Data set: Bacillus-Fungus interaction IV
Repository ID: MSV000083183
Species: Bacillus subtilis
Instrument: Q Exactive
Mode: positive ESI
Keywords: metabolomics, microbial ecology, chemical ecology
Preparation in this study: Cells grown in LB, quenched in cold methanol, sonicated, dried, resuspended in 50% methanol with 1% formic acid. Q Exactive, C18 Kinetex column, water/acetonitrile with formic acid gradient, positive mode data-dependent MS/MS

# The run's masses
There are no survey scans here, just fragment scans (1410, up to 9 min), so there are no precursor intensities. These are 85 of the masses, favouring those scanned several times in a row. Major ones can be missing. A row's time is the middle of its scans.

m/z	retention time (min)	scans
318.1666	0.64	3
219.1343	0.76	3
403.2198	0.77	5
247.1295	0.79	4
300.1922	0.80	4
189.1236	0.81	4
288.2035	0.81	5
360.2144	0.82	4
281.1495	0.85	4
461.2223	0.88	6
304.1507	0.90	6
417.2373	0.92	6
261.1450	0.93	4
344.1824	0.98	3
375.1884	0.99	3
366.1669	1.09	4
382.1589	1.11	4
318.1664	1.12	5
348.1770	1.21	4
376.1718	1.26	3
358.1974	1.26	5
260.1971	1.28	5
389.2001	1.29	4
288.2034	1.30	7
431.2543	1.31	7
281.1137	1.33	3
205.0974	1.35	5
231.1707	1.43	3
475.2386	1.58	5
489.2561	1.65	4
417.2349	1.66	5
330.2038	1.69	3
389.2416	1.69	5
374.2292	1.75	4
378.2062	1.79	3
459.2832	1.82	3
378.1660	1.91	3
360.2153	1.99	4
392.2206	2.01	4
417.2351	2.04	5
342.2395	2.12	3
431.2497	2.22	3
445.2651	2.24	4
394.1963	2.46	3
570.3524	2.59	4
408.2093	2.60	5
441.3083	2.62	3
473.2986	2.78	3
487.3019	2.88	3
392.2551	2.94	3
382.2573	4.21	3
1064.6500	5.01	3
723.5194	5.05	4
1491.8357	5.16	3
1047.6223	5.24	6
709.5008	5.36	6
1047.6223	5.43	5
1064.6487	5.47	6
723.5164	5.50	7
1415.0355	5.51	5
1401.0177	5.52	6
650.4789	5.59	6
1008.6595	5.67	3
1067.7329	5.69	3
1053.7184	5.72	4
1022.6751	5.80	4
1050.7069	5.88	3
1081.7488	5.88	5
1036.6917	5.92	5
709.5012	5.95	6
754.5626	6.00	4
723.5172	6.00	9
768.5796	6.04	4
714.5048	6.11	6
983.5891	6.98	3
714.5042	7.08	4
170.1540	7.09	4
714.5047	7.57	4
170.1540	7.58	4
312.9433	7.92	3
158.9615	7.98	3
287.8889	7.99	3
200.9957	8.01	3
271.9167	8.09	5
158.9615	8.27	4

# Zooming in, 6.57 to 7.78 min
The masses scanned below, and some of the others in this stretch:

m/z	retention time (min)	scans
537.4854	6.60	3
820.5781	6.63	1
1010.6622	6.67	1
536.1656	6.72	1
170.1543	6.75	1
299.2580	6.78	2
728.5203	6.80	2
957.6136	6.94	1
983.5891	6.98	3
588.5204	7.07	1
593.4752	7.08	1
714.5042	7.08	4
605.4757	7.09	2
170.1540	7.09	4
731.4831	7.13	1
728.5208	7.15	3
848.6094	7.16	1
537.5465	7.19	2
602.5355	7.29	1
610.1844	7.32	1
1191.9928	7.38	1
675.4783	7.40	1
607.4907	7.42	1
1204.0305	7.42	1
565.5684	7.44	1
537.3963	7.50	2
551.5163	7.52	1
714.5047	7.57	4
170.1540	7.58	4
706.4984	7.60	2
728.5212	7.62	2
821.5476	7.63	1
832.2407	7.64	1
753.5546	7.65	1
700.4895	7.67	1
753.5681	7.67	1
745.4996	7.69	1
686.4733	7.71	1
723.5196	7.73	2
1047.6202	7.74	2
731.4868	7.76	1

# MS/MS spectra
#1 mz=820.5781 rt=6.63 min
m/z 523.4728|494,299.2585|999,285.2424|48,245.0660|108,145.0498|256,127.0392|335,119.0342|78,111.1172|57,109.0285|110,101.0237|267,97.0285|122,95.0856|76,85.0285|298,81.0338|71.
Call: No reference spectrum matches. No confident formula. Low-mass fragments fit 127.0392 C6H7O3+, 119.0342 C4H7O4+, 111.1172 C8H15+, 109.0285 C6H5O2+, 101.0237 C4H5O3+, 97.0285 C5H5O2+, 95.0856 C7H11+, 85.0285 C4H5O2+, 81.0338 C5H5O+.

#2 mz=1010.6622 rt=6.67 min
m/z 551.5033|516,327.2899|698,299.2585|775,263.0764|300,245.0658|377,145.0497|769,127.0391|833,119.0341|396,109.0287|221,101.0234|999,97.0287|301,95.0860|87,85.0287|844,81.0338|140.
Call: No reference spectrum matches. No confident formula. Low-mass fragments fit 127.0391 C6H7O3+, 109.0287 C6H5O2+, 101.0234 C4H5O3+, 97.0287 C5H5O2+, 95.0860 C7H11+, 85.0287 C4H5O2+, 81.0338 C5H5O+.

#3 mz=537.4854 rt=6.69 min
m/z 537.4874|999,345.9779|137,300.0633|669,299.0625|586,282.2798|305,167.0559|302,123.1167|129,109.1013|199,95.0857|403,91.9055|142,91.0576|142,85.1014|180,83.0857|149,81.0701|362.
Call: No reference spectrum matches. No confident formula. Low-mass fragments fit 123.1167 C9H15+, 109.1013 C8H13+, 95.0857 C7H11+, 85.1014 C6H13+, 83.0857 C6H11+, 81.0701 C6H9+.

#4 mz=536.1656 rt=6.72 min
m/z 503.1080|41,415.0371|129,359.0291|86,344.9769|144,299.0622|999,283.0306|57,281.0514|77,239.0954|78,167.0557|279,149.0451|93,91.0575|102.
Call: Likely siloxane background ion.

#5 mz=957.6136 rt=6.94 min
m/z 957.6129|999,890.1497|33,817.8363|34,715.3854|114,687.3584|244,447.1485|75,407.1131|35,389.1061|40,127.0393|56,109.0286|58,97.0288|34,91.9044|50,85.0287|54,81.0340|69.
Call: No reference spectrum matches. No confident formula. Low-mass fragments fit 127.0393 C6H7O3+, 109.0286 C6H5O2+, 97.0288 C5H5O2+, 85.0287 C4H5O2+, 81.0340 C5H5O+.

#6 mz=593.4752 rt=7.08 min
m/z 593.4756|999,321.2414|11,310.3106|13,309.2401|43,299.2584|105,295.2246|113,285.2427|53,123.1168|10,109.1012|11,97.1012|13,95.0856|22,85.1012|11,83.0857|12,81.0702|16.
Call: Tentative composition C34H66NaO6+.
Peak assignments:
- 81.0702 = C6H9+
- 83.0857 = C6H11+
- 85.1012 = C6H13+
- 95.0856 = C7H11+
- 97.1012 = C7H13+
- 109.1012 = C8H13+
- 123.1168 = C9H15+
- 285.2427 = C17H33O3+
- 295.2246 = C16H32NaO3+
- 299.2584 = C18H35O3+
- 309.2401 = C17H34NaO3+
- 593.4756 = precursor

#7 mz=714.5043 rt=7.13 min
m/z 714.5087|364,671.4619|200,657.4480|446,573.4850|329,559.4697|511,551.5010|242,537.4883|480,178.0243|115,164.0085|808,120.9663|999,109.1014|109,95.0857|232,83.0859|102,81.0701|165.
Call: The ion is C37H74NNaO8P+. Likely class: Glycerophospholipids.
Peak assignments:
- 81.0701 = C6H9+
- 83.0859 = C6H11+
- 95.0857 = C7H11+
- 109.1014 = C8H13+
- 164.0085 = C2H8NNaO4P+
- 178.0243 = C3H10NNaO4P+
- 551.5010 = C33H68NaO4+
- 559.4697 = C34H64NaO4+
- 573.4850 = C35H66NaO4+
- 657.4480 = C34H67NaO8P+ loss of C3H7N
- 671.4619 = C35H69NaO8P+ loss of C2H5N
- 714.5087 = precursor

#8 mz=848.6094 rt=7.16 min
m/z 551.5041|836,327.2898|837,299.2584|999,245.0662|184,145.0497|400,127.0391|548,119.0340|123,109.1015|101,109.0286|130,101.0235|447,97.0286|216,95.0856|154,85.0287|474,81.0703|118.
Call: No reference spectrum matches. No confident formula. Low-mass fragments fit 127.0391 C6H7O3+, 109.1015 C8H13+, 109.0286 C6H5O2+, 101.0235 C4H5O3+, 97.0286 C5H5O2+, 95.0856 C7H11+, 85.0287 C4H5O2+, 81.0703 C6H9+.

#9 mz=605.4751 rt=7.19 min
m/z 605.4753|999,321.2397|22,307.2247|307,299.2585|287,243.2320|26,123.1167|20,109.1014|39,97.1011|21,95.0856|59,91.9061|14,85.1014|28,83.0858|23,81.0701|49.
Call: Tentative composition C35H66NaO6+.
Peak assignments:
- 81.0701 = C6H9+
- 83.0858 = C6H11+
- 85.1014 = C6H13+
- 95.0856 = C7H11+
- 97.1011 = C7H13+
- 109.1014 = C8H13+
- 123.1167 = C9H15+
- 243.2320 = C15H31O2+
- 299.2585 = C18H35O3+
- 307.2247 = C17H32NaO3+
- 321.2397 = C18H34NaO3+
- 605.4753 = precursor

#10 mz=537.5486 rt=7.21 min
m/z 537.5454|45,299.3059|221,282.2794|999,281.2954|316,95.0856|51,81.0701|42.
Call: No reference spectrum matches. Ranked ion formulas (unconfirmed): C33H69N4O+ 0.16. Low-mass fragments fit 95.0856 C7H11+.

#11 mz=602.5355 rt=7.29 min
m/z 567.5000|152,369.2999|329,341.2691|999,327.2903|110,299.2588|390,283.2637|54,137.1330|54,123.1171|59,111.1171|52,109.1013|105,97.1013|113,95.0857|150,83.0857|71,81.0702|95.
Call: Likely formula C35H68O6 ([M+NH4]+, ion C35H72NO6+). Some main peaks are unassigned, so the spectrum may be mixed.

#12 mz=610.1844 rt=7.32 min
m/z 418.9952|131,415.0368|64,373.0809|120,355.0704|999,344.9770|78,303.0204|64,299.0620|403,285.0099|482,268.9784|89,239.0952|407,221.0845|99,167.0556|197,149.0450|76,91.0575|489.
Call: Likely siloxane background ion.

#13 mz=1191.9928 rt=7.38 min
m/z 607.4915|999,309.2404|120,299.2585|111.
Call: Comes out with scan 11, and together they fit one molecule, C35H68O6, as [M+NH4]+ there and [2M+Na]+ here. The ion is then C70H136NaO12+.

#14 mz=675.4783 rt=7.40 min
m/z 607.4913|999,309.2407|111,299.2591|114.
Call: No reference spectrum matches. Ranked ion formulas (unconfirmed): C38H68NaO8+ 0.09.

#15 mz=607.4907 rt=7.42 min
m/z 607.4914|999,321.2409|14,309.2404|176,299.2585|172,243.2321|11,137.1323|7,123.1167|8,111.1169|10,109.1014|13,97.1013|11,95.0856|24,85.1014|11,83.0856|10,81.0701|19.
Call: Likely formula C35H68O6 ([M+Na]+, ion C35H68NaO6+).
Peak assignments:
- 81.0701 = C6H9+
- 83.0856 = C6H11+
- 85.1014 = C6H13+
- 95.0856 = C7H11+
- 97.1013 = C7H13+
- 109.1014 = C8H13+
- 111.1169 = C8H15+
- 123.1167 = C9H15+
- 137.1323 = C10H17+
- 243.2321 = C15H31O2+
- 299.2585 = C18H35O3+
- 309.2404 = C17H34NaO3+
- 321.2409 = C18H34NaO3+
- 607.4914 = precursor

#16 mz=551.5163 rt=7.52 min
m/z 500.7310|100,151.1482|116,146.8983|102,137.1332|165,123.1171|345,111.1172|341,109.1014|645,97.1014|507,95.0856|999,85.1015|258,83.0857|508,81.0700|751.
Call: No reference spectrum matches. No confident formula. Low-mass fragments fit 151.1482 C11H19+, 137.1332 C10H17+, 123.1171 C9H15+, 111.1172 C8H15+, 109.1014 C8H13+, 97.1014 C7H13+, 95.0856 C7H11+, 85.1015 C6H13+, 83.0857 C6H11+, 81.0700 C6H9+.

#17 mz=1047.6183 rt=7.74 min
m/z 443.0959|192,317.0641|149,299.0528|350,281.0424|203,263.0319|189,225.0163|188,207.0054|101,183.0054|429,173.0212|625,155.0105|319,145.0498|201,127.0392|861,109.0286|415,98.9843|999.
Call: Tentative composition C50H96O20P+.
Peak assignments:
- 98.9843 = H4O4P+
- 109.0286 = C6H5O2+
- 127.0392 = C6H7O3+
- 145.0498 = C6H9O4+
- 155.0105 = C3H8O5P+
- 173.0212 = C3H10O6P+
- 183.0054 = C4H8O6P+
- 207.0054 = C6H8O6P+
- 225.0163 = C6H10O7P+
- 263.0319 = C9H12O7P+
- 281.0424 = C9H14O8P+
- 299.0528 = C9H16O9P+
- 317.0641 = C9H18O10P+

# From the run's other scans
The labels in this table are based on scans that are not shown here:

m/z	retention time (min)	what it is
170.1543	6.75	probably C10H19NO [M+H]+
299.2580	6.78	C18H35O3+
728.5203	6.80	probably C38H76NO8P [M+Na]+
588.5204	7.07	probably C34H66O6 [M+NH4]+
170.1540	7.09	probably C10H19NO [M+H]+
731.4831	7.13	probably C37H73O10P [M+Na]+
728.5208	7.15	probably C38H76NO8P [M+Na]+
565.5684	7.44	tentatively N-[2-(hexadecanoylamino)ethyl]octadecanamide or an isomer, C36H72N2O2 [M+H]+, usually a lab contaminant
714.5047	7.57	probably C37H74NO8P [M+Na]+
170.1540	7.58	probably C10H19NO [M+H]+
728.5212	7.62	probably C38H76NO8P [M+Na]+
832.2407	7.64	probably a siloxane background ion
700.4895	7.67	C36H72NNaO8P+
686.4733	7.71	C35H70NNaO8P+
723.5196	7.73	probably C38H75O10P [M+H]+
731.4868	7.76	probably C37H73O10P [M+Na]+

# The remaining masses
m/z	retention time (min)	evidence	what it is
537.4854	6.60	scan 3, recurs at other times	unknown (perhaps background, or a peak's tail)
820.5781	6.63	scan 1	unknown
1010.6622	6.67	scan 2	unknown
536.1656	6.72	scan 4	probably a siloxane background ion
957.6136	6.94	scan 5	unknown
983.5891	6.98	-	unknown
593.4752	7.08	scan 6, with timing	probably [M+Na]+ of the molecule that gives 588.5204 (C34H66O6)
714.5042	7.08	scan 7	C37H74NNaO8P+
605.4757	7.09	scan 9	tentatively C35H66NaO6+
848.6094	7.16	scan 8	unknown
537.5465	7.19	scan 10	unknown
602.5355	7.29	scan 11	probably C35H68O6 [M+NH4]+ (the spectrum may be mixed)
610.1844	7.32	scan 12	probably a siloxane background ion
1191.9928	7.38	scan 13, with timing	probably [2M+Na]+ of the molecule that gives 602.5355 (C35H68O6)
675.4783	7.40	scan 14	unknown
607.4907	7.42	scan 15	probably C35H68O6 [M+Na]+
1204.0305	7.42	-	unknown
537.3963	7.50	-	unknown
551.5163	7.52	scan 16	unknown
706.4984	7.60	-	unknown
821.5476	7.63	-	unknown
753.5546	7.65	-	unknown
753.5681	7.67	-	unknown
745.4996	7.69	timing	probably [M+Na]+ of the molecule that gives 723.5196 (C38H75O10P)
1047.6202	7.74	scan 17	tentatively C50H96O20P+

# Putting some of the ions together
- At 7.07 min, 2 masses probably come from one molecule, C34H66O6: 588.5204 [M+NH4]+ and 593.4752 [M+Na]+.
- At 7.29 min, 2 masses probably come from one molecule, C35H68O6: 602.5355 [M+NH4]+ and 1191.9928 [2M+Na]+.
- At 7.73 min, 2 masses probably come from one molecule, C38H75O10P: 723.5196 [M+H]+ and 745.4996 [M+Na]+.